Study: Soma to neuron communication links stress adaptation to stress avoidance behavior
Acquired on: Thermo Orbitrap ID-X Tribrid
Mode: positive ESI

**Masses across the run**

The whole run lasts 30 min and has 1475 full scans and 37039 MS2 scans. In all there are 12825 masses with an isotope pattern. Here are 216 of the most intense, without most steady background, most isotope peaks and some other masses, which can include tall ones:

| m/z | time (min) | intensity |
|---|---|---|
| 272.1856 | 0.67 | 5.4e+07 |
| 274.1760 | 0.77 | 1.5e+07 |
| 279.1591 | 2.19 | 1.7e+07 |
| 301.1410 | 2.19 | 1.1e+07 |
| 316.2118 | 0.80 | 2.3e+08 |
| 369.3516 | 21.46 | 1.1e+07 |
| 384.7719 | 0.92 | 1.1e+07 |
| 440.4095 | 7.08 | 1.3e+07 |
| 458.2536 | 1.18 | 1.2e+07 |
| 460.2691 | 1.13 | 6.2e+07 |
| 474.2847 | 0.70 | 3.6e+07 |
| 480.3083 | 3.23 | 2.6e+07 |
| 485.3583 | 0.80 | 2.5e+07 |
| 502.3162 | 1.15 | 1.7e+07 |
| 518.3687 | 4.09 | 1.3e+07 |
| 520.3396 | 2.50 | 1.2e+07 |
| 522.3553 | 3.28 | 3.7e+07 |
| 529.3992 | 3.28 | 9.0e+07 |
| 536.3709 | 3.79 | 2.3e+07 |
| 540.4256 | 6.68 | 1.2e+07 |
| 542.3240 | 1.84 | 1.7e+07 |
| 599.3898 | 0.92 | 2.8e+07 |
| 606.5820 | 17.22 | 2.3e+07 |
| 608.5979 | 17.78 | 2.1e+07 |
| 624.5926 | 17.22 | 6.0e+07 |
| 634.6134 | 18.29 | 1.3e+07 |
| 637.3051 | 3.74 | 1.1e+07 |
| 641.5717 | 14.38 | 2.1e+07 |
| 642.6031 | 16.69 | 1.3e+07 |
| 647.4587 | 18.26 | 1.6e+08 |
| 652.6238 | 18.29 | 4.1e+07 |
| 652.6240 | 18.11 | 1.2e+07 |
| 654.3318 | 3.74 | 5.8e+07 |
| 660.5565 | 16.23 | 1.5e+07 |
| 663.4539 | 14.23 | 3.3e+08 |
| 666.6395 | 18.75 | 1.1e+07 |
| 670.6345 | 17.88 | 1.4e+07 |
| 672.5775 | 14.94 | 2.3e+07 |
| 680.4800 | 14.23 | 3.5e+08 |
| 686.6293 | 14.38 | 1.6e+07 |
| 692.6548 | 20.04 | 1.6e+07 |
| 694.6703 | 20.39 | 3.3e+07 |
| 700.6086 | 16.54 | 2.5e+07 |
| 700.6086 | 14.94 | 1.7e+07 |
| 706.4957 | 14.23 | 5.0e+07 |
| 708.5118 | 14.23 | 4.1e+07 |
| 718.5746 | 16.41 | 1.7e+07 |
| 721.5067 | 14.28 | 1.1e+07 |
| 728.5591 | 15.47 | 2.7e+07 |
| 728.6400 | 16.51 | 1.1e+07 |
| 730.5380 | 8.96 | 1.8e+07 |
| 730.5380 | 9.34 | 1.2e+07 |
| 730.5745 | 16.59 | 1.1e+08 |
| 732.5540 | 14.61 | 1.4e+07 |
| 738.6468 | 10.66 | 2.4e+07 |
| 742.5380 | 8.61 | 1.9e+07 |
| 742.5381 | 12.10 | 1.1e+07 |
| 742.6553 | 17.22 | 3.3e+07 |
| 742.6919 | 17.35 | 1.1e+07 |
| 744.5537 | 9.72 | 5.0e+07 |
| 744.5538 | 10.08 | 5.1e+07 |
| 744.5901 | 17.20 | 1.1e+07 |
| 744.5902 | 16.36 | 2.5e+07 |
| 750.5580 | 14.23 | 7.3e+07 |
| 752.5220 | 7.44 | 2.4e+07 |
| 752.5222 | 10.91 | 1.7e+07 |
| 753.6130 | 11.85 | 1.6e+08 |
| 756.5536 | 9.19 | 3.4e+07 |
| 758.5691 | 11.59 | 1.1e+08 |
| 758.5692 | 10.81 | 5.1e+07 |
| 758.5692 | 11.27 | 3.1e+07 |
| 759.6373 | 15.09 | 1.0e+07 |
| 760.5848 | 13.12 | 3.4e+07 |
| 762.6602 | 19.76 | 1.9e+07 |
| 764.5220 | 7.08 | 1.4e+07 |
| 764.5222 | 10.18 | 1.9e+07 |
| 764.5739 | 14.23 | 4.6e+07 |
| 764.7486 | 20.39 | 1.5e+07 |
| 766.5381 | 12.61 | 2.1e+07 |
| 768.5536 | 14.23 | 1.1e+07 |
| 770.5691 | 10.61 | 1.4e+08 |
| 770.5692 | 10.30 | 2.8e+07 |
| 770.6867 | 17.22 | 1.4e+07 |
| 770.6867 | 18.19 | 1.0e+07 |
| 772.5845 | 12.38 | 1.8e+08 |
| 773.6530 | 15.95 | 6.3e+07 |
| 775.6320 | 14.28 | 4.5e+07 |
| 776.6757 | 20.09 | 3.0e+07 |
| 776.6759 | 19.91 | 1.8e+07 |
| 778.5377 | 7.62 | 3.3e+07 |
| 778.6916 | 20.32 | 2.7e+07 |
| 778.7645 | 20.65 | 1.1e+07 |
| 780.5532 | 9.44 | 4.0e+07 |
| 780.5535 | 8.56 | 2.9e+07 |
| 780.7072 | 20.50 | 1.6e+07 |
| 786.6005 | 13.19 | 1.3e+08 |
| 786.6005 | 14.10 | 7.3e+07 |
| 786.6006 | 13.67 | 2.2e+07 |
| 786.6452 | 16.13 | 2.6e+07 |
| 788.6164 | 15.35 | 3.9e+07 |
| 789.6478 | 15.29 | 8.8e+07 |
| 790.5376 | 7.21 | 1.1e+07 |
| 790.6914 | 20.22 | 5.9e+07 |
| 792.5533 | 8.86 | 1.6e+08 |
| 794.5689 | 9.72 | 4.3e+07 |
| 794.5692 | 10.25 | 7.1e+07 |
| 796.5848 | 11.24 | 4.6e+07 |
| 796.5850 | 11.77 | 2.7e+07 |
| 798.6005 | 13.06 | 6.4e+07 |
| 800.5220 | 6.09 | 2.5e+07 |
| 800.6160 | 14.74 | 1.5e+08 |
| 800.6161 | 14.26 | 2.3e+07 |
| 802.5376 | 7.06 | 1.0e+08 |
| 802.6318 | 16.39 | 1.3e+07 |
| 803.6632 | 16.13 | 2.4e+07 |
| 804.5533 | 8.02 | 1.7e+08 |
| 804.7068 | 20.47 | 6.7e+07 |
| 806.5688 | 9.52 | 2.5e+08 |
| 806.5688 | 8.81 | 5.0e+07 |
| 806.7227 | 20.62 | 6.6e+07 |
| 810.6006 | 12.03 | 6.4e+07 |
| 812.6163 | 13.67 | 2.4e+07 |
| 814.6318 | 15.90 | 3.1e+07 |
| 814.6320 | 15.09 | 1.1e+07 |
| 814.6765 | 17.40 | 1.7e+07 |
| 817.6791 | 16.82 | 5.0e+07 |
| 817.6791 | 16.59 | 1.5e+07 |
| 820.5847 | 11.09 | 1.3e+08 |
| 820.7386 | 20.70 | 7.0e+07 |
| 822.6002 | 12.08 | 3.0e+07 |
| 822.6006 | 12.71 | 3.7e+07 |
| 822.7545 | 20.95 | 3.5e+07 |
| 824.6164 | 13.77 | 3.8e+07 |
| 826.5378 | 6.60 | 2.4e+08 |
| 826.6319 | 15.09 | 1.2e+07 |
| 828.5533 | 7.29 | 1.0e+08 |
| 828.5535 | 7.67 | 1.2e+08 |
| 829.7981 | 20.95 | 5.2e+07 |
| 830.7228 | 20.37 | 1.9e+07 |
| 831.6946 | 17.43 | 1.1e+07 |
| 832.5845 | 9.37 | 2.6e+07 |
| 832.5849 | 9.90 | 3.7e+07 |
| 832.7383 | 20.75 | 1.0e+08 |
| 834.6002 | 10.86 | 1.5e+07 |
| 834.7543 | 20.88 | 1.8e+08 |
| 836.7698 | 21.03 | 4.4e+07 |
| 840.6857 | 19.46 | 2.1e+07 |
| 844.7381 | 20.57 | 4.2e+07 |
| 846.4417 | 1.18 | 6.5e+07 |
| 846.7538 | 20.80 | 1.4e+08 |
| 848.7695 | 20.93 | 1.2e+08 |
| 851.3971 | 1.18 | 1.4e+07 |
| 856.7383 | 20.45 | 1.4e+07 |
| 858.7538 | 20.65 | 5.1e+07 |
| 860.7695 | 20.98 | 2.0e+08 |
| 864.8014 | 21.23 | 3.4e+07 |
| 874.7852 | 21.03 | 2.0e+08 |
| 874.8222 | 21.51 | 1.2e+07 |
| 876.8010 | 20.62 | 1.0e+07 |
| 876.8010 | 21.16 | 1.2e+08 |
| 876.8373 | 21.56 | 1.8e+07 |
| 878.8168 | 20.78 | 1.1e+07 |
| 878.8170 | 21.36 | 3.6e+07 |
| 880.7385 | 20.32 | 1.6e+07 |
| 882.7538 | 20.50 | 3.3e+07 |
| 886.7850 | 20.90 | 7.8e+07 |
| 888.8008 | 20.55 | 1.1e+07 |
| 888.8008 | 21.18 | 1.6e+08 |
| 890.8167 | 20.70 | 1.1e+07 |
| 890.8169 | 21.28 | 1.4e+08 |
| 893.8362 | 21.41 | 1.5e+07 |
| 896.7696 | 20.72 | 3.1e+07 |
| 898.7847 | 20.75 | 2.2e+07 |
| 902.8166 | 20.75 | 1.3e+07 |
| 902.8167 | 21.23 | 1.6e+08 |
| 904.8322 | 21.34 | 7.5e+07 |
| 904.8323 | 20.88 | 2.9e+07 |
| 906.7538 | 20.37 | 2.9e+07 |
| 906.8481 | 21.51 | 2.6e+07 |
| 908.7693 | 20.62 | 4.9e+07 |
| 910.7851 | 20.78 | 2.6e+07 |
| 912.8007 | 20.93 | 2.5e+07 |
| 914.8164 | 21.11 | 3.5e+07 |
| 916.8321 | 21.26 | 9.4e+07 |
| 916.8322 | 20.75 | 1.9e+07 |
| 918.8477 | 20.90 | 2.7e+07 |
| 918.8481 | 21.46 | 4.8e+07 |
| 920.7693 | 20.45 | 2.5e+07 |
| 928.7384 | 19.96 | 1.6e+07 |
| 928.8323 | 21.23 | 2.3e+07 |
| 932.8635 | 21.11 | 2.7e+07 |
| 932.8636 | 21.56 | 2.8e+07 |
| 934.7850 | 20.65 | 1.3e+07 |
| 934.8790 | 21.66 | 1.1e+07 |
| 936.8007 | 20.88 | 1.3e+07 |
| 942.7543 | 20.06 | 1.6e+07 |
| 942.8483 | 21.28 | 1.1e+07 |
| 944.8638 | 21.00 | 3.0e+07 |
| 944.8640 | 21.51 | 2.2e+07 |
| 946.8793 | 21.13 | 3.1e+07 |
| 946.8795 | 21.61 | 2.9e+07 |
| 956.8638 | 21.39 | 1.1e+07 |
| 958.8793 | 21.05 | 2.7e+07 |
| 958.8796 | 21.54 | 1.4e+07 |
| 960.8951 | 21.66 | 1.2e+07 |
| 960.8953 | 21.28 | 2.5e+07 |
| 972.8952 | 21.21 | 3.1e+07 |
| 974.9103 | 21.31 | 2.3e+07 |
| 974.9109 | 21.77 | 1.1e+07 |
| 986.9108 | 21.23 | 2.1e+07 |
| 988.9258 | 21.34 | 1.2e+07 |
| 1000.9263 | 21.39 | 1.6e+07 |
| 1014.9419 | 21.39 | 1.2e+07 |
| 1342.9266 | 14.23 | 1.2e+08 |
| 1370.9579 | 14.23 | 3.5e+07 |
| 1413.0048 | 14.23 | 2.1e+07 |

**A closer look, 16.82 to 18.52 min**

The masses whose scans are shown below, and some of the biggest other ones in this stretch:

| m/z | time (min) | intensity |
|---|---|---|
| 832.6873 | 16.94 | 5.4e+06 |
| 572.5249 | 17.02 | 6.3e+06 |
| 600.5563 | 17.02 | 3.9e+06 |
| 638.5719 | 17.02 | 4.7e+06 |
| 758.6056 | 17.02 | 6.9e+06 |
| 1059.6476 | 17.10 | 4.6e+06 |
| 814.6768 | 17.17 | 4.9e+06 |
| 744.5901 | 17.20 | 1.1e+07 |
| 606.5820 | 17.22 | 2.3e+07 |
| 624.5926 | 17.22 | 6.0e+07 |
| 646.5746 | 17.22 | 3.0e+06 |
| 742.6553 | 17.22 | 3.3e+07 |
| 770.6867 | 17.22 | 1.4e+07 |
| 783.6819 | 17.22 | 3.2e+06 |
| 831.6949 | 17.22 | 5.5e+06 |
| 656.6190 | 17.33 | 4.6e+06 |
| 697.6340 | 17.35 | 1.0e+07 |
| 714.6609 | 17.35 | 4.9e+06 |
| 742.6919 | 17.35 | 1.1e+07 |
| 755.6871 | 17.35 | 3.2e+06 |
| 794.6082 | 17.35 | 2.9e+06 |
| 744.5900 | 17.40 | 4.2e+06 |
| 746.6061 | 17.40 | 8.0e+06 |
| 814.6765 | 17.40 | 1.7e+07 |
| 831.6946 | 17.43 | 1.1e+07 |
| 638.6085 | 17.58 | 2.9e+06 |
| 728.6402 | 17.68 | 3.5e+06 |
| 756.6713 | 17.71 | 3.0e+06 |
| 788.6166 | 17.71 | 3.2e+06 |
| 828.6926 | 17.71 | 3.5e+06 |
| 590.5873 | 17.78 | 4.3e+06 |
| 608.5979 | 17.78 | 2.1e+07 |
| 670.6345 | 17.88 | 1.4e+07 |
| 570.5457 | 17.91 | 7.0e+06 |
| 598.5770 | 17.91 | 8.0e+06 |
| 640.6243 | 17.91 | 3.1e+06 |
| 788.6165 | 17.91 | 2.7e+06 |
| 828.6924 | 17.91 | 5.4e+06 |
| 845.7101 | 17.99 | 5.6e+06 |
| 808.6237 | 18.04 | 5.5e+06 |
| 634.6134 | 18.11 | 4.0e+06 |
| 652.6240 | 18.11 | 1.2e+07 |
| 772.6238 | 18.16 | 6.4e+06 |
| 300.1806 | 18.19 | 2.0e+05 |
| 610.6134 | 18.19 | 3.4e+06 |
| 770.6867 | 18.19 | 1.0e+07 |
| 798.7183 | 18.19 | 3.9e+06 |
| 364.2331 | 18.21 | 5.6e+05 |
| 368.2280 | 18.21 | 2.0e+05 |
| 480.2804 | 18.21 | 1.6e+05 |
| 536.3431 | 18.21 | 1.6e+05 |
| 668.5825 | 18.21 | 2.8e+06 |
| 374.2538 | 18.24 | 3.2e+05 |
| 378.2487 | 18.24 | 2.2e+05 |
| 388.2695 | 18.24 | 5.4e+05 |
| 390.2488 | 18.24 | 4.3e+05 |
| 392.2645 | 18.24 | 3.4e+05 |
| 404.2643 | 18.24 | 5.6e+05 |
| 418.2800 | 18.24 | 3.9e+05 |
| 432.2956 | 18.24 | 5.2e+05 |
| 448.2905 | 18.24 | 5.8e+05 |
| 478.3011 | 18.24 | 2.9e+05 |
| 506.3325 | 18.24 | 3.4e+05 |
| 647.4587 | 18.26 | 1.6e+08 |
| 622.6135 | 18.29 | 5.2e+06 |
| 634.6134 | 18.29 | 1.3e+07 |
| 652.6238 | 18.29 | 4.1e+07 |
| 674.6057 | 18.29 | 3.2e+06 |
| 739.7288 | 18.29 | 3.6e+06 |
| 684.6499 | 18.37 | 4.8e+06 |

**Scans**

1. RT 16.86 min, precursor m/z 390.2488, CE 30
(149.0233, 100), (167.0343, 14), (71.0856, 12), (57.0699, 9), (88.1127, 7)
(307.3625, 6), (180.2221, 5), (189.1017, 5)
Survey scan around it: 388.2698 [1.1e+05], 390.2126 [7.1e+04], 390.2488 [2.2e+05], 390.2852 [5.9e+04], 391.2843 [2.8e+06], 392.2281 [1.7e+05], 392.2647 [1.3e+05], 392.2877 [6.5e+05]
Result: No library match. No confident formula. Small ions: 71.0856 C5H11+, 57.0699 C4H9+.

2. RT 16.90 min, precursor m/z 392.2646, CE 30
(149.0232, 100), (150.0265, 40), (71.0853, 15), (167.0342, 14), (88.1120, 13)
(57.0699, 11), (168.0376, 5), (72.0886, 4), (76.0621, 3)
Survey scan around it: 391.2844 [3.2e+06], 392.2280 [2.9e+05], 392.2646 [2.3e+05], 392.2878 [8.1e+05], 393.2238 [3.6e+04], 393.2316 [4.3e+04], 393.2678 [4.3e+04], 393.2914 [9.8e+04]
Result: Ion formula probably C19H38NO7+. Another ion of the same compound would help confirm this. Confidence 0.69. The spectrum may be mixed.
Annotated peaks: 167.0342 = C8H7O4+; 149.0232 = C8H5O3+; 88.1120 = C5H14N+; 71.0853 = C5H11+; 57.0699 = C4H9+

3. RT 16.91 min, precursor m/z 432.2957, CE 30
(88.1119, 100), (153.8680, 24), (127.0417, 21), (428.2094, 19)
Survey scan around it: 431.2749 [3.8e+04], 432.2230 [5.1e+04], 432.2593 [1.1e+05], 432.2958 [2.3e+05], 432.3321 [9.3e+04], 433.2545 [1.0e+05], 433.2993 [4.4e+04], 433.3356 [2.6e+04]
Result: Ion formula probably C22H42NO7+. A better scan would help confirm this. Confidence 0.71. The spectrum may be mixed.
Annotated peaks: 127.0417 = C9H5N+•; 88.1119 = C5H14N+

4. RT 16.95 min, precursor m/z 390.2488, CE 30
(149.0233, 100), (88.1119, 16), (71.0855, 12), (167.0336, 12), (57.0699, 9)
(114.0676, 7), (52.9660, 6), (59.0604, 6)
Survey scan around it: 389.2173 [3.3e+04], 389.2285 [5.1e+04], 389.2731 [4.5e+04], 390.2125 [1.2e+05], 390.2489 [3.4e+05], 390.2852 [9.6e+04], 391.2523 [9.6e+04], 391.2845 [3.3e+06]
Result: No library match. No confident formula. Small ions: 88.1119 C5H14N+, 71.0855 C5H11+, 59.0604 C2H7N2+, 57.0699 C4H9+.

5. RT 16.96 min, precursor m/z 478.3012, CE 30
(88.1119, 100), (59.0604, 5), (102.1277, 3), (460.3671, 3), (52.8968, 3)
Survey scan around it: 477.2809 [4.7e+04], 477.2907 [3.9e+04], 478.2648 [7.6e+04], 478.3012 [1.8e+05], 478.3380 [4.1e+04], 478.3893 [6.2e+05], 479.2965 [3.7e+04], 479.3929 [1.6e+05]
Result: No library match. No confident formula. Small ions: 88.1119 C5H14N+, 59.0604 C2H7N2+. The spectrum may be mixed.

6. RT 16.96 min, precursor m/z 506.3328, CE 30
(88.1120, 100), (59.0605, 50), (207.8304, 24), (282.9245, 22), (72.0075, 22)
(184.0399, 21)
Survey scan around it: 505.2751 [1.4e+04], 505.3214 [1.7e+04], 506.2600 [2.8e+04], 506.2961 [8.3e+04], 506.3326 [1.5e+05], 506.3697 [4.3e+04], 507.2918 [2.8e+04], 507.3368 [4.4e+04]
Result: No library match. No confident formula. Small ions: 88.1120 C5H14N+, 72.0075 C2H2NO2+, 59.0605 C2H7N2+. The spectrum may be mixed.

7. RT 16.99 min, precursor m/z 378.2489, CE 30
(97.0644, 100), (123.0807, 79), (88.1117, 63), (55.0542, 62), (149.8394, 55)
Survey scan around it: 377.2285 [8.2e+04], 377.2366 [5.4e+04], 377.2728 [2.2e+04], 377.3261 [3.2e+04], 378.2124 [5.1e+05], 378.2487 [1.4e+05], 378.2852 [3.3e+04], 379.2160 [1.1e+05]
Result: Ion formula probably C18H36NO7+. A better scan would help confirm this. Confidence 0.79. The spectrum may be mixed.
Annotated peaks: 123.0807 = C8H11O+; 97.0644 = C6H9O+; 88.1117 = C5H14N+; 55.0542 = C4H7+

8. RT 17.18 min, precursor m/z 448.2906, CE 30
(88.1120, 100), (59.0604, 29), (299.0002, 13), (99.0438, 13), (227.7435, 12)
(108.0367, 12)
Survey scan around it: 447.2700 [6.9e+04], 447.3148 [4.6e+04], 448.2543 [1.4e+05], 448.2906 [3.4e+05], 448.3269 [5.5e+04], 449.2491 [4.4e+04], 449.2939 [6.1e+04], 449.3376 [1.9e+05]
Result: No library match. No confident formula. Small ions: 99.0438 C5H7O2+, 88.1120 C5H14N+, 59.0604 C2H7N2+.

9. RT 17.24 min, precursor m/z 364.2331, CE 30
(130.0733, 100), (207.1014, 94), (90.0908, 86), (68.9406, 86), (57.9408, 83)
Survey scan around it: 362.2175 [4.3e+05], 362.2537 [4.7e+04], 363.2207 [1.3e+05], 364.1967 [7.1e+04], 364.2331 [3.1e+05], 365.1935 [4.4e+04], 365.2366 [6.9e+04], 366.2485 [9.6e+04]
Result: Ion formula probably C17H34NO7+. Another ion of the same compound would help confirm this. Some main peaks are unassigned, so the spectrum may be mixed.

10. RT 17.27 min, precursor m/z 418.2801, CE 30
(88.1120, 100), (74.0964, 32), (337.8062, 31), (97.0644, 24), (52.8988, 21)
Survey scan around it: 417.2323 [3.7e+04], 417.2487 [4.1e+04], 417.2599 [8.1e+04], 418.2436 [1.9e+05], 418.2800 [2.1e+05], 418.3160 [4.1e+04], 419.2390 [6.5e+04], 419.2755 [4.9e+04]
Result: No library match. No confident formula. Small ions: 97.0644 C6H9O+, 88.1120 C5H14N+, 74.0964 C4H12N+. The spectrum may be mixed.

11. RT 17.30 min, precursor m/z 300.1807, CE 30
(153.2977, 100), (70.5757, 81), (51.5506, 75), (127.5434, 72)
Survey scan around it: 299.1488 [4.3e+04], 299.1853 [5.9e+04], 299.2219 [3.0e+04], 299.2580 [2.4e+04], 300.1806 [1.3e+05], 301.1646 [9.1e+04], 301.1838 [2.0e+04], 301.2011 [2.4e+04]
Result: Ion formula probably C15H26NO5+. Another ion of the same compound would help confirm this. Some main peaks are unassigned, so the spectrum may be mixed.

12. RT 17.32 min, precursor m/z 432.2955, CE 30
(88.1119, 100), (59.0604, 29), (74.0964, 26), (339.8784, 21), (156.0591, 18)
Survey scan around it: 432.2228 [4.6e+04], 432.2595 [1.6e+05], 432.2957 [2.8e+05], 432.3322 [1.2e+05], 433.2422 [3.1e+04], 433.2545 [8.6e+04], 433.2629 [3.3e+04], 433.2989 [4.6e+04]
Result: Ion formula probably C22H42NO7+. A better scan would help confirm this. Confidence 0.71. The spectrum may be mixed.
Annotated peaks: 88.1119 = C5H14N+; 74.0964 = C4H12N+

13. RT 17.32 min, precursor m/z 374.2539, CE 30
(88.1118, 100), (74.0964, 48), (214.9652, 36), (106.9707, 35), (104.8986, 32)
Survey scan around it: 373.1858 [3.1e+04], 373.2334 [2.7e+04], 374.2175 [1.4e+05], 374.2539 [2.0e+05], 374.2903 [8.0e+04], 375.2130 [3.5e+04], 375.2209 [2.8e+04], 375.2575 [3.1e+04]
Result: Ion formula probably C19H36NO6+. A better scan would help confirm this. Confidence 0.88. The spectrum may be mixed.
Annotated peaks: 88.1118 = C5H14N+; 74.0964 = C4H12N+

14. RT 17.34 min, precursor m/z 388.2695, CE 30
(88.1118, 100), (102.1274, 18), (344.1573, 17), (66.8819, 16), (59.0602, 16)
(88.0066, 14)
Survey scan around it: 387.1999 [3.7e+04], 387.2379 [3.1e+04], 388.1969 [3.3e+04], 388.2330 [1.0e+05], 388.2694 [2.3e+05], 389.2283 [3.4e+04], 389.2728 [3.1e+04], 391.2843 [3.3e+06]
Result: Ion formula probably C20H38NO6+. Another ion of the same compound would help confirm this. Confidence 0.62.
Annotated peaks: 102.1274 = C6H16N+; 88.1118 = C5H14N+

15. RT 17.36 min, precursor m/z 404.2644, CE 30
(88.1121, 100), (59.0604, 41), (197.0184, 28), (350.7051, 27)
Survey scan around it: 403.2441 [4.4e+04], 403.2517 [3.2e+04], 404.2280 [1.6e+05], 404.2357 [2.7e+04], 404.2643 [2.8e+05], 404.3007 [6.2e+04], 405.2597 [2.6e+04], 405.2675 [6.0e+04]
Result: Ion formula probably C20H38NO7+. Another ion of the same compound would help confirm this. Confidence 0.75. The spectrum may be mixed.
Annotated peaks: 88.1121 = C5H14N+

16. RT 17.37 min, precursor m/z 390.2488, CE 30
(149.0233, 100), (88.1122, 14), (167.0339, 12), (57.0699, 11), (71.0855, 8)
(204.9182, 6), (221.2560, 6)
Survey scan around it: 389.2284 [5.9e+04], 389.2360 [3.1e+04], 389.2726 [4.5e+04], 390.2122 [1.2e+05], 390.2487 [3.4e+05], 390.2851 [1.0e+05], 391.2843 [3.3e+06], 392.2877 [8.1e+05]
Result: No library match. No confident formula. Small ions: 88.1122 C5H14N+, 71.0855 C5H11+, 57.0699 C4H9+.

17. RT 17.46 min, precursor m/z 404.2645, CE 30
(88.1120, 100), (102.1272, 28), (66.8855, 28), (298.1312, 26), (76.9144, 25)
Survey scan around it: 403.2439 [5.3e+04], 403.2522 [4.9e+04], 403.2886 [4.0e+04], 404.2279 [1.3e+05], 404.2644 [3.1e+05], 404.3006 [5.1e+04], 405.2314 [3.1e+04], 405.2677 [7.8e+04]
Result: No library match. Tentative formulas, best first: C20H38NO7+ 0.40. Small ions: 102.1272 C6H16N+, 88.1120 C5H14N+.

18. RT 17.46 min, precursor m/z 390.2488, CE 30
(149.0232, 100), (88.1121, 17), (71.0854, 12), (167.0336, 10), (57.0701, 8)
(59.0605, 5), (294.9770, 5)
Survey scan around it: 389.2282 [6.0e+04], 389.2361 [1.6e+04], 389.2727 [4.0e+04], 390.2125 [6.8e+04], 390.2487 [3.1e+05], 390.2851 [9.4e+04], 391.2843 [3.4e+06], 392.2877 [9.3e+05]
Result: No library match. No confident formula. Small ions: 88.1121 C5H14N+, 71.0854 C5H11+, 59.0605 C2H7N2+, 57.0701 C4H9+.

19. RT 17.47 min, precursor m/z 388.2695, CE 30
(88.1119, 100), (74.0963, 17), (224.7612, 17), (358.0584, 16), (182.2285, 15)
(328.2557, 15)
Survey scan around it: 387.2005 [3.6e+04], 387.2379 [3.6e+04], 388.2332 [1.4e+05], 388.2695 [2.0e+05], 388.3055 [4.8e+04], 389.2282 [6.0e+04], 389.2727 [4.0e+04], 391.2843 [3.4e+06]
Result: Ion formula probably C20H38NO6+. Confidence 0.58. The spectrum may be mixed.
Annotated peaks: 88.1119 = C5H14N+; 74.0963 = C4H12N+

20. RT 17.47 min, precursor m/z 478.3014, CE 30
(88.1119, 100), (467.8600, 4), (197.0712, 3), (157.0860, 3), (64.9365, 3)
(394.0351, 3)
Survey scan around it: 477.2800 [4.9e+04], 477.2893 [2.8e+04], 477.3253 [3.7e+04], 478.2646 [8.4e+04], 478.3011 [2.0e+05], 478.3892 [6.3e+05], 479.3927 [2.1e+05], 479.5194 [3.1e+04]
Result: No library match. Tentative formulas, best first: C23H44NO9+ 0.51. Small ions: 88.1119 C5H14N+. The spectrum may be mixed.

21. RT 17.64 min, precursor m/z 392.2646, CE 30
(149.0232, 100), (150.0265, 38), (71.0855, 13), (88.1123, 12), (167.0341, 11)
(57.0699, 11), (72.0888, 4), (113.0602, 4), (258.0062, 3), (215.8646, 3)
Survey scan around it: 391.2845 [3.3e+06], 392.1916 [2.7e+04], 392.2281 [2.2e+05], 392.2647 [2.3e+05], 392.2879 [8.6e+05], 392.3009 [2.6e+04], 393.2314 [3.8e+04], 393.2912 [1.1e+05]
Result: Ion formula probably C19H38NO7+. Another ion of the same compound would help confirm this. Confidence 0.76. The spectrum may be mixed.
Annotated peaks: 167.0341 = C8H7O4+; 149.0232 = C8H5O3+; 113.0602 = C6H9O2+; 88.1123 = C5H14N+; 71.0855 = C5H11+; 57.0699 = C4H9+

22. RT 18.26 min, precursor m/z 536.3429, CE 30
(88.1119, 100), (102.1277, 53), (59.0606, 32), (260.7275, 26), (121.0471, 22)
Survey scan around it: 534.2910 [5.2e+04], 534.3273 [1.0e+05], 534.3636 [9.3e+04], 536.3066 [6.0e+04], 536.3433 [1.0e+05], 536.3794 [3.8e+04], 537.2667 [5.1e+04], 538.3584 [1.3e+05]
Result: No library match. No confident formula. Small ions: 102.1277 C6H16N+, 88.1119 C5H14N+, 59.0606 C2H7N2+.

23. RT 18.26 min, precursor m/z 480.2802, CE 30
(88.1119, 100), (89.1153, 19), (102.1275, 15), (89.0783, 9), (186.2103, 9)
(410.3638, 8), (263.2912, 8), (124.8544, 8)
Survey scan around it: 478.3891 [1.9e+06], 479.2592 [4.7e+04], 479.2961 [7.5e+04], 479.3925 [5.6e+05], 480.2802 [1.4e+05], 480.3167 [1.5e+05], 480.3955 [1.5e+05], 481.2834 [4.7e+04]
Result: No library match. Tentative formulas, best first: C22H42NO10+ 0.32. Small ions: 102.1275 C6H16N+, 88.1119 C5H14N+. The spectrum may be mixed.

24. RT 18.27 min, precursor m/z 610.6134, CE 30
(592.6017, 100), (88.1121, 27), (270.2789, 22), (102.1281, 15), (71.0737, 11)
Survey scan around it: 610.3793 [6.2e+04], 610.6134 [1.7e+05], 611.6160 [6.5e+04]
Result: The ion is C39H80NO3+. Confidence 0.96.
Annotated peaks: 592.6017 = C39H78NO2+ loss of H2O; 270.2789 = C17H36NO+; 102.1281 = C6H16N+; 88.1121 = C5H14N+

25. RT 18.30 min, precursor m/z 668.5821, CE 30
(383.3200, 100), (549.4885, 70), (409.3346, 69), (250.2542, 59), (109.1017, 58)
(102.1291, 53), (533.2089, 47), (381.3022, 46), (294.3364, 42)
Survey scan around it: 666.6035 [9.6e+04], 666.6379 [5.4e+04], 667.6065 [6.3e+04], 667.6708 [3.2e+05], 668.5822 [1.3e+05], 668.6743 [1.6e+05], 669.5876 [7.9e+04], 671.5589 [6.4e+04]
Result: The ion is C40H78NO6+. A better scan would help confirm this. The spectrum may be mixed.

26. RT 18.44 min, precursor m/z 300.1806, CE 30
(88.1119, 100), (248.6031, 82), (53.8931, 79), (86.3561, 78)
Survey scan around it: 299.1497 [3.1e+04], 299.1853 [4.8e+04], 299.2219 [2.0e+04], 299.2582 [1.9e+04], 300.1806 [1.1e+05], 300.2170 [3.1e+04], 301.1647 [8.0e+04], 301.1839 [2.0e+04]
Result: Ion formula probably C15H26NO5+. Another ion of the same compound would help confirm this. Some main peaks are unassigned, so the spectrum may be mixed.

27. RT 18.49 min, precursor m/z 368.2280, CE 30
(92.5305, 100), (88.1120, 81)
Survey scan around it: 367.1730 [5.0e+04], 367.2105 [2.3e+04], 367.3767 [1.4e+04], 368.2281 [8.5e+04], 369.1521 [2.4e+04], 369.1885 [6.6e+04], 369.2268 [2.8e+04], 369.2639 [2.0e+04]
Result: Ion formula probably C16H34NO8+. Another ion of the same compound would help confirm this. Some main peaks are unassigned, so the spectrum may be mixed.

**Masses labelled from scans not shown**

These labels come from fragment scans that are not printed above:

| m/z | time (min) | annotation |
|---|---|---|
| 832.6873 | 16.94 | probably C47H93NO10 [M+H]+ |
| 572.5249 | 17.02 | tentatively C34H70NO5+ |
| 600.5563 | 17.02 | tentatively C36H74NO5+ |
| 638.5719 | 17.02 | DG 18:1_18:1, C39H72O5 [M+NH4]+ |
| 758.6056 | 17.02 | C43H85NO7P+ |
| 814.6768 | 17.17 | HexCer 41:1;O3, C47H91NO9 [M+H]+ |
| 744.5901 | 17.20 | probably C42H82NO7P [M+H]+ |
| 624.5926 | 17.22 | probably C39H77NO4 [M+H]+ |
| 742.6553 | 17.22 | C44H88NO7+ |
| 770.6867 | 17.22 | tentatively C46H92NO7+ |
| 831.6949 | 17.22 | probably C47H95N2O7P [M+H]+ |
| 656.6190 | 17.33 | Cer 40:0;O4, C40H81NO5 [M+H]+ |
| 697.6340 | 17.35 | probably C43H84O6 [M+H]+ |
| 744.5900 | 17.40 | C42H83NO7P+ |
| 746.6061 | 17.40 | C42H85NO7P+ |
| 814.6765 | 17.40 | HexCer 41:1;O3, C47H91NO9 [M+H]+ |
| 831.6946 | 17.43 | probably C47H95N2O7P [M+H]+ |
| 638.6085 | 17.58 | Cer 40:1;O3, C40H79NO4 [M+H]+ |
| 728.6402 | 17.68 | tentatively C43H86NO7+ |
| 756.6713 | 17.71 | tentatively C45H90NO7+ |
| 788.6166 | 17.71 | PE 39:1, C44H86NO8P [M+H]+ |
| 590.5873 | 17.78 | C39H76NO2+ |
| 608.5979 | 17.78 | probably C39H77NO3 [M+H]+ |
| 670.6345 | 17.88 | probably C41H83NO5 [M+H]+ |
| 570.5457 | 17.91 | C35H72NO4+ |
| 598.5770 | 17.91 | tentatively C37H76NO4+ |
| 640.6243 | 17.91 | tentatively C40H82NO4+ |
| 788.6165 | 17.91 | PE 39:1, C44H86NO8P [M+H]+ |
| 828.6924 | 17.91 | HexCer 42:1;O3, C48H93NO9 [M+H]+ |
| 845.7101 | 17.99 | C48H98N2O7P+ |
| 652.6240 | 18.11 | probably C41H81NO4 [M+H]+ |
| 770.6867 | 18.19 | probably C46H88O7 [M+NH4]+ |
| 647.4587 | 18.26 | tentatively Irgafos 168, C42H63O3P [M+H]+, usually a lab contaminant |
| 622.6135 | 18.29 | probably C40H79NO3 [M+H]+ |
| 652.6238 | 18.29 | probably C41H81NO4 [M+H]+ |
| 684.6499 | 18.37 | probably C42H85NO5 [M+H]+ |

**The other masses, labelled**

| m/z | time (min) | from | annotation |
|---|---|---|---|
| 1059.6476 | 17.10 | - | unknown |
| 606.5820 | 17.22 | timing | probably [M+H-H2O]+ of the molecule that gives 624.5926 (C39H77NO4) |
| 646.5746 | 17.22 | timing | probably [M+Na]+ of the molecule that gives 624.5926 (C39H77NO4) |
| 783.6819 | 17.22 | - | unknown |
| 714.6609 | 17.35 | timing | probably [M+NH4]+ of the molecule that gives 697.6340 (C43H84O6) |
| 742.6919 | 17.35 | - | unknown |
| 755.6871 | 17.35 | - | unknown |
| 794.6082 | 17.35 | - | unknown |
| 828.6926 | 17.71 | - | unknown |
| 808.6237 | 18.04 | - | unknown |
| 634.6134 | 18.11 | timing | probably [M+H-H2O]+ of the molecule that gives 652.6240 (C41H81NO4) |
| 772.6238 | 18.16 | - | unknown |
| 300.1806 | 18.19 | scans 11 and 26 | tentatively C15H26NO5+ (the spectrum may be mixed) |
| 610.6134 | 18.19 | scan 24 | C39H80NO3+ |
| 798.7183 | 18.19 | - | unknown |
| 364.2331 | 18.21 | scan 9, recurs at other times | tentatively C17H34NO7+ (the spectrum may be mixed) (perhaps background, or a peak's tail) |
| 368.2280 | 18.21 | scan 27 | tentatively C16H34NO8+ (the spectrum may be mixed) |
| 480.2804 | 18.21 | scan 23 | unknown |
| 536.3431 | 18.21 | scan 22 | unknown |
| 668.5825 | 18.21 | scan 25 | probably C40H78NO6+ (the spectrum may be mixed) |
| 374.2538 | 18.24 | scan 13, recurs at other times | tentatively C19H36NO6+ (the spectrum may be mixed) (perhaps background, or a peak's tail) |
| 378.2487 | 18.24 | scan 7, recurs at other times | tentatively C18H36NO7+ (the spectrum may be mixed) (perhaps background, or a peak's tail) |
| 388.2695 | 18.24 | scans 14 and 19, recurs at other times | tentatively C20H38NO6+ (perhaps background, or a peak's tail) |
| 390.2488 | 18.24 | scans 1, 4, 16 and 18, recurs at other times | unknown (perhaps background, or a peak's tail) |
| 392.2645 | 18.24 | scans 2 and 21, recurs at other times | tentatively C19H38NO7+ (the spectrum may be mixed) (perhaps background, or a peak's tail) |
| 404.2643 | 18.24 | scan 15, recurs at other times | tentatively C20H38NO7+ (the spectrum may be mixed) (perhaps background, or a peak's tail) |
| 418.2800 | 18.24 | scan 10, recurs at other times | unknown (perhaps background, or a peak's tail) |
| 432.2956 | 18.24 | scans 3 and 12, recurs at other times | tentatively C22H42NO7+ (the spectrum may be mixed) (perhaps background, or a peak's tail) |
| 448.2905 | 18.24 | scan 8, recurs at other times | unknown (perhaps background, or a peak's tail) |
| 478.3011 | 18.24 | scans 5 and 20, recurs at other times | unknown (perhaps background, or a peak's tail) |
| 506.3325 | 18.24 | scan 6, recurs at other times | unknown (perhaps background, or a peak's tail) |
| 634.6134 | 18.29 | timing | probably [M+H-H2O]+ of the molecule that gives 652.6238 (C41H81NO4) |
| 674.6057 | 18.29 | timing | probably [M+Na]+ of the molecule that gives 652.6238 (C41H81NO4) |
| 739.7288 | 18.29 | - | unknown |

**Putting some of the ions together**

- At 17.22 min, 3 masses probably come from one molecule, C39H77NO4: 624.5926 [M+H]+, 646.5746 [M+Na]+ and 606.5820 [M+H-H2O]+.
- At 17.35 min, 2 masses probably come from one molecule, C43H84O6: 697.6340 [M+H]+ and 714.6609 [M+NH4]+.
- At 18.11 min, 2 masses probably come from one molecule, C41H81NO4: 652.6240 [M+H]+ and 634.6134 [M+H-H2O]+.
- At 18.29 min, 3 masses probably come from one molecule, C41H81NO4: 652.6238 [M+H]+, 674.6057 [M+Na]+ and 634.6134 [M+H-H2O]+.